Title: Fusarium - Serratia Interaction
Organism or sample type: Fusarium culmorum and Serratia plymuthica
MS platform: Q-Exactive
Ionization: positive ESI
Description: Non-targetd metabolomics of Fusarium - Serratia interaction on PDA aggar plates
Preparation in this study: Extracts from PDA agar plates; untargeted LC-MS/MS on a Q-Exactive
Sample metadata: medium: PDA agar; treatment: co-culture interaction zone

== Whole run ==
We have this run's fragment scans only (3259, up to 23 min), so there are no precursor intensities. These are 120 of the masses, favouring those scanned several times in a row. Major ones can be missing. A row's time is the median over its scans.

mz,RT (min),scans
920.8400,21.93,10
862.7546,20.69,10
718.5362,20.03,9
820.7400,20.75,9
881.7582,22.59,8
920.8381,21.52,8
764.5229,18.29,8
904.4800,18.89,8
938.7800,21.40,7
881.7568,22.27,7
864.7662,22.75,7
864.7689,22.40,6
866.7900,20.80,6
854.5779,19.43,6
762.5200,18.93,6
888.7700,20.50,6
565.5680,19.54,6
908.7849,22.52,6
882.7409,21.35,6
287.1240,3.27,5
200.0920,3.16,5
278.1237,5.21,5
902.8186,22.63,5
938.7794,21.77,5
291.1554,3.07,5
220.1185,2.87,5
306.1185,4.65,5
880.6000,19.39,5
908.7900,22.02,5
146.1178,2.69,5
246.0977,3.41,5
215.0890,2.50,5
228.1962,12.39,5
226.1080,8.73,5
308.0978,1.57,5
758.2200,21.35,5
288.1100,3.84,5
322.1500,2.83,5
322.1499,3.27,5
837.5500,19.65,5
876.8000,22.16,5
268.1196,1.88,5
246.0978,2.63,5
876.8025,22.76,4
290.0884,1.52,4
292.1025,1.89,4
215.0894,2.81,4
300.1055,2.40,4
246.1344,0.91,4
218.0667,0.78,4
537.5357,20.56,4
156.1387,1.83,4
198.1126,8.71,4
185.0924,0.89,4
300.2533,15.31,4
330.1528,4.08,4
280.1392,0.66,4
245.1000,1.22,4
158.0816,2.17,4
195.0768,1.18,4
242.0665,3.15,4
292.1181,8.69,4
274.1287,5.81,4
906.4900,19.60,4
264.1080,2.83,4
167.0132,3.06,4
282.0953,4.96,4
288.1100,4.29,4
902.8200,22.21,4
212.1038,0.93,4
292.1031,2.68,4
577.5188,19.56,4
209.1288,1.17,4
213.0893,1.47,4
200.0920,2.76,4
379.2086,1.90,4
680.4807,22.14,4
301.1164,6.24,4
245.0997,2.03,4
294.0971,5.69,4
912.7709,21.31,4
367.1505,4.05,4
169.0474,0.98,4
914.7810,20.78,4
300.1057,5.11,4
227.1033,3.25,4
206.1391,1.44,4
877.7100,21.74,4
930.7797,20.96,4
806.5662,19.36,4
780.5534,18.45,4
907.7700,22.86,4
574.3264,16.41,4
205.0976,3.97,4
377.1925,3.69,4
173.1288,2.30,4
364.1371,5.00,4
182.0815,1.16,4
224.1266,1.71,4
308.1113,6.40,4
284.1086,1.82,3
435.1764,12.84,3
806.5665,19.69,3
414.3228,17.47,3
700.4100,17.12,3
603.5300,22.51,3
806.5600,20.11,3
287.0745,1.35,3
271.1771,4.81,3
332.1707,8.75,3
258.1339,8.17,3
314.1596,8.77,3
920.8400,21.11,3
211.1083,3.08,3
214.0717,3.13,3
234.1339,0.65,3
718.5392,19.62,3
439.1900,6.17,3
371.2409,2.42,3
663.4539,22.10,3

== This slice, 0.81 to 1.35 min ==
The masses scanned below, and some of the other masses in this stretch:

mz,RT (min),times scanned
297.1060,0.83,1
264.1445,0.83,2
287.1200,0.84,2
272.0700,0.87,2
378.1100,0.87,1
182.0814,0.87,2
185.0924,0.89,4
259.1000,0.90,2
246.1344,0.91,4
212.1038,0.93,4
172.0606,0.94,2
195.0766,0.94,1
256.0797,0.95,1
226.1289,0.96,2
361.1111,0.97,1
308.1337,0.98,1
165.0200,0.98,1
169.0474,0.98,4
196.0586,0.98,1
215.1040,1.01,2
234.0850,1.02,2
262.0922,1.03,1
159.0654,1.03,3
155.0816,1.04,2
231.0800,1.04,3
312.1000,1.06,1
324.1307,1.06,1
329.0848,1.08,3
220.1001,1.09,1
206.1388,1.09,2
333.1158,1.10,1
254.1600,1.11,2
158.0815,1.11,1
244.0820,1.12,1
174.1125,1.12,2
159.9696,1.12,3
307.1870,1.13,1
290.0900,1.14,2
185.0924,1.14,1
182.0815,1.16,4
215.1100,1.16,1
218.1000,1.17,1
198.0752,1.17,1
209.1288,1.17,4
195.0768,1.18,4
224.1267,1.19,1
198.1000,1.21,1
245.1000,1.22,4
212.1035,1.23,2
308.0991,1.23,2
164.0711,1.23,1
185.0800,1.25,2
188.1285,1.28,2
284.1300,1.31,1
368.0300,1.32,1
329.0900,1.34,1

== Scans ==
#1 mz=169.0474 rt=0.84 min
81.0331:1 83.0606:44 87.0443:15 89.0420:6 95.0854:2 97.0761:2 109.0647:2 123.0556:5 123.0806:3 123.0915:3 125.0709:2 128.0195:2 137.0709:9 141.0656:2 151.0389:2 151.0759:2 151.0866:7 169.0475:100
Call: Ion formula probably C6H10NaO4+.

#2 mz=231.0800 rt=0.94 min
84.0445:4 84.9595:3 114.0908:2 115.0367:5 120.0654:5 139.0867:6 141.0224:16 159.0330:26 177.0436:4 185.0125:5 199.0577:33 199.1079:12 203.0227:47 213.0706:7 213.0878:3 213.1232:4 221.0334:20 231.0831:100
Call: Losses from the precursor: H2O to 213.0706. By mass alone: 120.0654 C4H10NO3+, 84.0445 C4H6NO+.

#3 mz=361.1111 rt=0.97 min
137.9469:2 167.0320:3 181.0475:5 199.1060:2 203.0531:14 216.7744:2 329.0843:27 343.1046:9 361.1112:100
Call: Likely formula C13H22O10 ([M+Na]+, ion C13H22NaO10+).
Annotated peaks:
361.1112 C13H22NaO10+ precursor
329.0843 C12H18NaO9+
203.0531 C6H12NaO6+
181.0475 C7H10NaO4+
167.0320 C6H8NaO4+

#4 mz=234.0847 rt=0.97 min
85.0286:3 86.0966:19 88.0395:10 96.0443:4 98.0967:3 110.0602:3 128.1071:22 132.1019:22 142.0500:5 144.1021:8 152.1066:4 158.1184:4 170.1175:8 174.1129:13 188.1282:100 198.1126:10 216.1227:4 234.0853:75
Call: The ion is C9H13N3NaO3+. Another ion of the same compound would help confirm this. Much of the strong signal is not assigned to this ion.

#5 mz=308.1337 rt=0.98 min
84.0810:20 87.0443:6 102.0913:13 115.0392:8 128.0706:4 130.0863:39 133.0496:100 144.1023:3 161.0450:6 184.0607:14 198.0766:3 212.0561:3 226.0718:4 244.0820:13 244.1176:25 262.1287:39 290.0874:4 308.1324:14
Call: Likely formula C12H21NO8 ([M+H]+, ion C12H22NO8+).
Annotated peaks:
308.1324 C12H22NO8+ precursor
262.1287 C11H20NO6+
244.1176 C11H18NO5+
244.0820 C10H14NO6+
161.0450 C6H9O5+
133.0496 C5H9O4+
130.0863 C6H12NO2+
115.0392 C5H7O3+
102.0913 C5H12NO+
87.0443 C4H7O2+
84.0810 C5H10N+

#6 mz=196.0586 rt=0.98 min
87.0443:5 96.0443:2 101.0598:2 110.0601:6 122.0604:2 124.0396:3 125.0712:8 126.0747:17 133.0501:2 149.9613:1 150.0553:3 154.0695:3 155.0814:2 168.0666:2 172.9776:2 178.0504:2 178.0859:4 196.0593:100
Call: By mass alone: 87.0443 C4H7O2+.

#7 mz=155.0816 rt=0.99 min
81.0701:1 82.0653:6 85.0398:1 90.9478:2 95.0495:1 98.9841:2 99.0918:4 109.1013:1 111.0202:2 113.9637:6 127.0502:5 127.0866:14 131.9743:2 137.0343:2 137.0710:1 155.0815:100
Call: [M+H]+ of C7H10N2O2; probably Cyclo-prolylglycine, O=C1NCC(=O)N2CCCC12 or a near isomer.
Annotated peaks:
155.0815 C7H11N2O2+ precursor
137.0710 C7H9N2O+
127.0866 C6H11N2O+
127.0502 C5H7N2O2+
99.0918 C5H11N2+
95.0495 C6H7O+
82.0653 C5H8N+
81.0701 C6H9+

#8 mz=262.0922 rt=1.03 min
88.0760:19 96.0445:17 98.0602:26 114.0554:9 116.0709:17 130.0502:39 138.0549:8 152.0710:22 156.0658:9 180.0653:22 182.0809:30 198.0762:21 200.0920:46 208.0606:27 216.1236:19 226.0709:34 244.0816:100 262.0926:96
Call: The ion is C10H16NO7+.
Annotated peaks:
262.0926 C10H16NO7+ precursor
244.0816 C10H14NO6+
226.0709 C10H12NO5+
208.0606 C10H10NO4+
200.0920 C9H14NO4+
198.0762 C9H12NO4+
182.0809 C9H12NO3+
180.0653 C9H10NO3+
156.0658 C7H10NO3+
152.0710 C8H10NO2+
138.0549 C7H8NO2+
130.0502 C5H8NO3+
116.0709 C5H10NO2+
114.0554 C5H8NO2+
98.0602 C5H8NO+
96.0445 C5H6NO+
88.0760 C4H10NO+

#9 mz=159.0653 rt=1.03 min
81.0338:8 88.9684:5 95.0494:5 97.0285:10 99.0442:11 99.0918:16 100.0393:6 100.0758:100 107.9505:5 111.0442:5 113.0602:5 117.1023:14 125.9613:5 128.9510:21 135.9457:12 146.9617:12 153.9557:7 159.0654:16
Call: Likely formula C7H10O4 ([M+H]+, ion C7H11O4+). Much of the strong signal is not assigned to this ion.

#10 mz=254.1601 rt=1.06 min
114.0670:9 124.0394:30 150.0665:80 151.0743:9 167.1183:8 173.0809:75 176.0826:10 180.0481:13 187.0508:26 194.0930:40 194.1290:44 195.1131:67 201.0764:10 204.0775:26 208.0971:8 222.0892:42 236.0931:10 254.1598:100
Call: Ion formula probably C11H20N5O2+. The call may need more than this one scan.
Chance of each structure for C11H19N5O2 [M+H]+:
Verpacamide A, NC(N)=NCCCC1NC(=O)C2CCCN2C1=O 35%
something else 65%
Annotated peaks:
254.1598 C11H20N5O2+ precursor
208.0971 C9H12N4O2+•
195.1131 C10H15N2O2+
194.1290 C10H16N3O+
194.0930 C9H12N3O2+
176.0826 C9H10N3O+
167.1183 C9H15N2O+
151.0743 C7H9N3O+•
150.0665 C7H8N3O+
124.0394 C6H6NO2+
114.0670 C4H8N3O+

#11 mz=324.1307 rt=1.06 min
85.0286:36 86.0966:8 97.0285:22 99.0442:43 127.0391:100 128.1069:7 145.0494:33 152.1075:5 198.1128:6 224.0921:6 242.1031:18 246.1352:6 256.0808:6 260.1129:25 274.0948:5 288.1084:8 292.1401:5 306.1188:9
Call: The ion is C12H22NO9+.
Annotated peaks:
306.1188 C12H20NO8+
288.1084 C12H18NO7+
260.1129 C11H18NO6+
256.0808 C11H14NO6+
246.1352 C11H20NO5+
242.1031 C11H16NO5+
224.0921 C11H14NO4+
198.1128 C10H16NO3+
152.1075 C9H14NO+
145.0494 C6H9O4+
127.0391 C6H7O3+
99.0442 C5H7O2+
97.0285 C5H5O2+
85.0286 C4H5O2+

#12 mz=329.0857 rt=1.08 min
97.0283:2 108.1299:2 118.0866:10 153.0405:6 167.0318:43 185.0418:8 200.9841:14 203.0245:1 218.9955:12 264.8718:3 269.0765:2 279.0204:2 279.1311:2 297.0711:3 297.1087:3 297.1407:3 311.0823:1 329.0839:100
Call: Likely formula C12H18O9 ([M+Na]+, ion C12H18NaO9+).
Chance of each structure for C12H18O9 [M+Na]+:
Penicitriketo, CC(=O)C1(O)C=C(OC2OC(CO)C(O)C(O)C2O)CO1 11%
CC1OC(CO)=C(OC2OC(CO)C(O)C(O)C2O)C1=O 6%
CC1=C(OC2OC(CO)C(O)C(O)C2O)C(=O)C(O)CO1 (in silico) 5%
something else 78%
Annotated peaks:
329.0839 C12H18NaO9+ precursor
185.0418 C6H10NaO5+
167.0318 C6H8NaO4+
153.0405 C4H9O6+
97.0283 C5H5O2+

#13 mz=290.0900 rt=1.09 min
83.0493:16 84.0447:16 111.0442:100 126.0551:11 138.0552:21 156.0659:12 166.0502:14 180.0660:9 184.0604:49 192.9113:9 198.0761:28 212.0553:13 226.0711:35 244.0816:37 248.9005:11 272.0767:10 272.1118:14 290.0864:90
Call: Ion formula probably C11H16NO8+.
Annotated peaks:
290.0864 C11H16NO8+ precursor
272.0767 C11H14NO7+
244.0816 C10H14NO6+
226.0711 C10H12NO5+
212.0553 C9H10NO5+
198.0761 C9H12NO4+
184.0604 C8H10NO4+
180.0660 C9H10NO3+
166.0502 C8H8NO3+
156.0659 C7H10NO3+
138.0552 C7H8NO2+
126.0551 C6H8NO2+
111.0442 C6H7O2+
84.0447 C4H6NO+
83.0493 C5H7O+

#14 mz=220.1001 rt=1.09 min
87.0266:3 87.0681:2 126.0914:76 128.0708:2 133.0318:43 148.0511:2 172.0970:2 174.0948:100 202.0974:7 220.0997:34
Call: Likely formula C9H17NO3S ([M+H]+, ion C9H18NO3S+).
Chance of each structure for C9H17NO3S [M+H]+:
CSCCC(NC(C)C(C)=O)C(=O)O (in silico) 17%
4-methylsulfanyl-2-(2-oxobutylamino)butanoic acid, CCC(=O)CNC(CCSC)C(=O)O 5%
something else 78%
Annotated peaks:
220.0997 C9H18NO3S+ precursor
174.0948 C8H16NOS+
133.0318 C5H9O2S+
126.0914 C7H12NO+

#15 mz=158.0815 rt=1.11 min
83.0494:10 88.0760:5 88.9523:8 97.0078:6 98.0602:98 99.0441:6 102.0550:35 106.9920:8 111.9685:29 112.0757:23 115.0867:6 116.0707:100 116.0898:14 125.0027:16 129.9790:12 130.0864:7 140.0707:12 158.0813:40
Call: The ion is C7H12NO3+.
Chance of each structure for C7H11NO3 [M+H]+:
N-acetylproline, CC(=O)N1CCCC1C(=O)O 13%
1-acetylpyrrolidine-3-carboxylic acid, CC(=O)N1CCC(C(=O)O)C1 5%
something else 82%
Annotated peaks:
158.0813 C7H12NO3+ precursor
140.0707 C7H10NO2+
130.0864 C6H12NO2+
116.0707 C5H10NO2+
112.0757 C6H10NO+
102.0550 C4H8NO2+
99.0441 C5H7O2+
98.0602 C5H8NO+
88.0760 C4H10NO+
83.0494 C5H7O+

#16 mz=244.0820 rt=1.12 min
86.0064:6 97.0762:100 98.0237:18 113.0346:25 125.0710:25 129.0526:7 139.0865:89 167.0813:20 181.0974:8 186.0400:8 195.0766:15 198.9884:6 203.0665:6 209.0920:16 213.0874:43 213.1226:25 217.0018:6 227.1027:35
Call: Losses from the precursor: C6H10O4 to 98.0237. By mass alone: 113.0346 C4H5N2O2+, 98.0237 C4H4NO2+, 97.0762 C5H9N2+.

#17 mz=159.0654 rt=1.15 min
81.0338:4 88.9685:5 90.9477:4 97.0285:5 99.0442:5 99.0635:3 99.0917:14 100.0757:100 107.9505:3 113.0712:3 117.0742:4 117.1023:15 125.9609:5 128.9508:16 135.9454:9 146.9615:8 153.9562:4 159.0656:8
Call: Likely formula C7H10O4 ([M+H]+, ion C7H11O4+). Much of the strong signal is not assigned to this ion.

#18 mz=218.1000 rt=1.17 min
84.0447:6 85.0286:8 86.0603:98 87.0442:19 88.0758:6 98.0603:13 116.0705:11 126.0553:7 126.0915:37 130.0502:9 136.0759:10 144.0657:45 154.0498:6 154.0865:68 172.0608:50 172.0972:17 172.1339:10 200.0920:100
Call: By mass alone: 144.0657 C6H10NO3+, 88.0758 C4H10NO+.

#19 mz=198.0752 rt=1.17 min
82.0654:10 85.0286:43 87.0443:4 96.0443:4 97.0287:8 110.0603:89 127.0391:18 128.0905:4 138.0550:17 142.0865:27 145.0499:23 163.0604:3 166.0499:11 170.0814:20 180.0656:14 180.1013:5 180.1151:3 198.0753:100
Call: Losses from the precursor: H2O to 180.0656, CO to 170.0814, CH4O to 166.0499, C2H4O2 to 138.0550. Tentative formulas, best first: C9H12NO4+ 0.86. The first would be C9H11NO4 as [M+H]+. Assuming C9H12NO4+: peaks explained: 180.0656 C9H10NO3+, 170.0814 C8H12NO3+, 166.0499 C8H8NO3+, 145.0499 C6H9O4+, 142.0865 C7H12NO2+, 138.0550 C7H8NO2+, 127.0391 C6H7O3+, 110.0603 C6H8NO+, 97.0287 C5H5O2+, 87.0443 C4H7O2+, 85.0286 C4H5O2+, 82.0654 C5H8N+.

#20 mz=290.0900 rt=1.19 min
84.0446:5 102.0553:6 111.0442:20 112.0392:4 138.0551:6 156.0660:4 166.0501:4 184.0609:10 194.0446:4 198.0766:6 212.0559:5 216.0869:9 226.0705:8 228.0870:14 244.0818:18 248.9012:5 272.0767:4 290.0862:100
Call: Ion formula probably C11H16NO8+.
Annotated peaks:
290.0862 C11H16NO8+ precursor
272.0767 C11H14NO7+
244.0818 C10H14NO6+
228.0870 C10H14NO5+
226.0705 C10H12NO5+
216.0869 C9H14NO5+
212.0559 C9H10NO5+
198.0766 C9H12NO4+
194.0446 C9H8NO4+
184.0609 C8H10NO4+
166.0501 C8H8NO3+
156.0660 C7H10NO3+
138.0551 C7H8NO2+
112.0392 C5H6NO2+
111.0442 C6H7O2+
102.0553 C4H8NO2+
84.0446 C4H6NO+

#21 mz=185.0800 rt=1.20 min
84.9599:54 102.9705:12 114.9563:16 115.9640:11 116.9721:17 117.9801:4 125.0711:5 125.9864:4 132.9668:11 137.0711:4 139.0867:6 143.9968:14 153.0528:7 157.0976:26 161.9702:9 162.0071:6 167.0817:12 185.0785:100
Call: Reads as inorganic or metal-containing ion. This scan alone may not settle the call.

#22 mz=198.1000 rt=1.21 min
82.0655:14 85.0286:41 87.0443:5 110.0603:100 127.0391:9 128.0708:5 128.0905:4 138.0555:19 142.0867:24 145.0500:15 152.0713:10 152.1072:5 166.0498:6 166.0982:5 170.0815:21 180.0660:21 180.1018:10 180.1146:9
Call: By mass alone: 152.0713 C8H10NO2+, 142.0867 C7H12NO2+, 138.0555 C7H8NO2+, 82.0655 C5H8N+.

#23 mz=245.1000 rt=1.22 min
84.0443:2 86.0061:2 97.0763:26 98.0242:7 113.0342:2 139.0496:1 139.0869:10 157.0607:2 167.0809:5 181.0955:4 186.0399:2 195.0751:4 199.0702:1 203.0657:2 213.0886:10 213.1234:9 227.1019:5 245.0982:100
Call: Ion formula probably C9H18NaO6+. The call may need more than this one scan.

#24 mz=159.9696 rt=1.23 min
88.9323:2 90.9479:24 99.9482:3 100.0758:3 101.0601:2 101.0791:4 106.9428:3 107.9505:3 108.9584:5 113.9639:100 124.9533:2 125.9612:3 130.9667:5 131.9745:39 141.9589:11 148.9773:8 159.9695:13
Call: Reads as inorganic or metal-containing ion.

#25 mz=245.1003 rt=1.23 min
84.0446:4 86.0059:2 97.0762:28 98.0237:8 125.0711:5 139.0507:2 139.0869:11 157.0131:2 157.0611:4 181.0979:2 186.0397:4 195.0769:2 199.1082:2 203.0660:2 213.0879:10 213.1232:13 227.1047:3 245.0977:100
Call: By mass alone: 98.0237 C4H4NO2+, 97.0762 C5H9N2+, 84.0446 C4H6NO+.

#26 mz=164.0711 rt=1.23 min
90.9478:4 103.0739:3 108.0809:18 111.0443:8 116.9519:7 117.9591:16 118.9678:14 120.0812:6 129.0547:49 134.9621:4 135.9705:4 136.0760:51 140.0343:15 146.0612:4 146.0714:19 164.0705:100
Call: Ion formula probably C9H10NO2+.

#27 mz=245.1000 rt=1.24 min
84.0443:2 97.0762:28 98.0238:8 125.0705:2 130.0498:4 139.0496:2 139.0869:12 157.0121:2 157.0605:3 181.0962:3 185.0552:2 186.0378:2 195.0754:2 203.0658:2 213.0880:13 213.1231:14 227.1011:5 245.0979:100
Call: By mass alone: 139.0496 C6H7N2O2+, 98.0238 C4H4NO2+, 97.0762 C5H9N2+, 84.0443 C4H6NO+.

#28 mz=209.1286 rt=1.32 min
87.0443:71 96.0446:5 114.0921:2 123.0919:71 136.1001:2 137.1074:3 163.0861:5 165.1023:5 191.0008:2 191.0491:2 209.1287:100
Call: The ion is C11H17N2O2+.
Chance of each structure for C11H17N2O2 [M]+:
CC(=O)OCC[n+]1ccc(N(C)C)cc1 (in silico) 13%
CN(C)c1cc[n+](CCCC(=O)O)cc1 (in silico) 3%
something else 84%
Annotated peaks:
209.1287 C11H17N2O2+ precursor
165.1023 C9H13N2O+
163.0861 C9H11N2O+
137.1074 C8H13N2+
123.0919 C7H11N2+
96.0446 C5H6NO+
87.0443 C4H7O2+

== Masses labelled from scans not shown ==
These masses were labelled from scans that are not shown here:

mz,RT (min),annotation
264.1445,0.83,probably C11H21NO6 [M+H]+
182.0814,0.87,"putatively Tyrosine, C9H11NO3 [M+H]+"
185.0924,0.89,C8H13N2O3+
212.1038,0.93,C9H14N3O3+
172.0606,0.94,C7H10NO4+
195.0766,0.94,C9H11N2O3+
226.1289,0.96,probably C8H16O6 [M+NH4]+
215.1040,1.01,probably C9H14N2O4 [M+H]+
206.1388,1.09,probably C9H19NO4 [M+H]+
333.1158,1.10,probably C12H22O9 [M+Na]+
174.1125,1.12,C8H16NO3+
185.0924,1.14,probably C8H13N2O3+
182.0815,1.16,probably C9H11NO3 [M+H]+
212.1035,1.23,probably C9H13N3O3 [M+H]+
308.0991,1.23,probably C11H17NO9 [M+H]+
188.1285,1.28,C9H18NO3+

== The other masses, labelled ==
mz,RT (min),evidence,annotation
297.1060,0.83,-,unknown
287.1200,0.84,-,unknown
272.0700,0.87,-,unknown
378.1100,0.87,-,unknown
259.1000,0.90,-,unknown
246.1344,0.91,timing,probably [M+H-H2O]+ of the molecule that gives 264.1445 (C11H21NO6)
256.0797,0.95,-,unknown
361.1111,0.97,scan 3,probably C13H22O10 [M+Na]+
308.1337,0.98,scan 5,probably C12H21NO8 [M+H]+
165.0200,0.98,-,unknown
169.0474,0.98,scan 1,tentatively C6H10NaO4+
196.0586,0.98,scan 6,unknown
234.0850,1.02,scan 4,probably C9H13N3NaO3+ (the spectrum may be mixed)
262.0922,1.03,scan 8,C10H16NO7+
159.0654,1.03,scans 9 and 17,probably C7H10O4 [M+H]+ (the spectrum may be mixed)
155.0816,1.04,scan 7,"likely Cyclo-prolylglycine or an isomer, C7H10N2O2 [M+H]+"
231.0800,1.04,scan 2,unknown
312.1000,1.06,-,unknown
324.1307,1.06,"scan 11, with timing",probably [M+NH4]+ of the molecule that gives 329.0848 (C12H18O9)
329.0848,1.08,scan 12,probably C12H18O9 [M+Na]+
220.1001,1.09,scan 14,probably C9H17NO3S [M+H]+
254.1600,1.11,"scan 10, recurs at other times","tentatively C11H20N5O2+ (perhaps background, or a peak's tail)"
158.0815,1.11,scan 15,C7H12NO3+
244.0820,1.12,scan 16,unknown
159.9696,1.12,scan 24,probably an inorganic or metal-containing ion
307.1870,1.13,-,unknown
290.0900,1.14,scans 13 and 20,tentatively C11H16NO8+
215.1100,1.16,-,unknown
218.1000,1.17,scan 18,unknown
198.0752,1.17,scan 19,unknown
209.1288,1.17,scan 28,C11H17N2O2+
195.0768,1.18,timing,probably [M+H-NH3]+ of the molecule that gives 212.1035 (C9H13N3O3)
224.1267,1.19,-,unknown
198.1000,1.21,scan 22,unknown
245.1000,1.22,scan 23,tentatively C9H18NaO6+
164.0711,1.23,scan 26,tentatively C9H10NO2+
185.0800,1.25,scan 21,probably an inorganic or metal-containing ion
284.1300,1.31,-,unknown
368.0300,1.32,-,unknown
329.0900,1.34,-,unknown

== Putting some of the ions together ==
- At 0.83 min, 2 masses probably come from one molecule, C11H21NO6: 264.1445 [M+H]+ and 246.1344 [M+H-H2O]+.
- At 1.08 min, 2 masses probably come from one molecule, C12H18O9: 329.0848 [M+Na]+ and 324.1307 [M+NH4]+.
- At 1.23 min, 2 masses probably come from one molecule, C9H13N3O3: 212.1035 [M+H]+ and 195.0768 [M+H-NH3]+.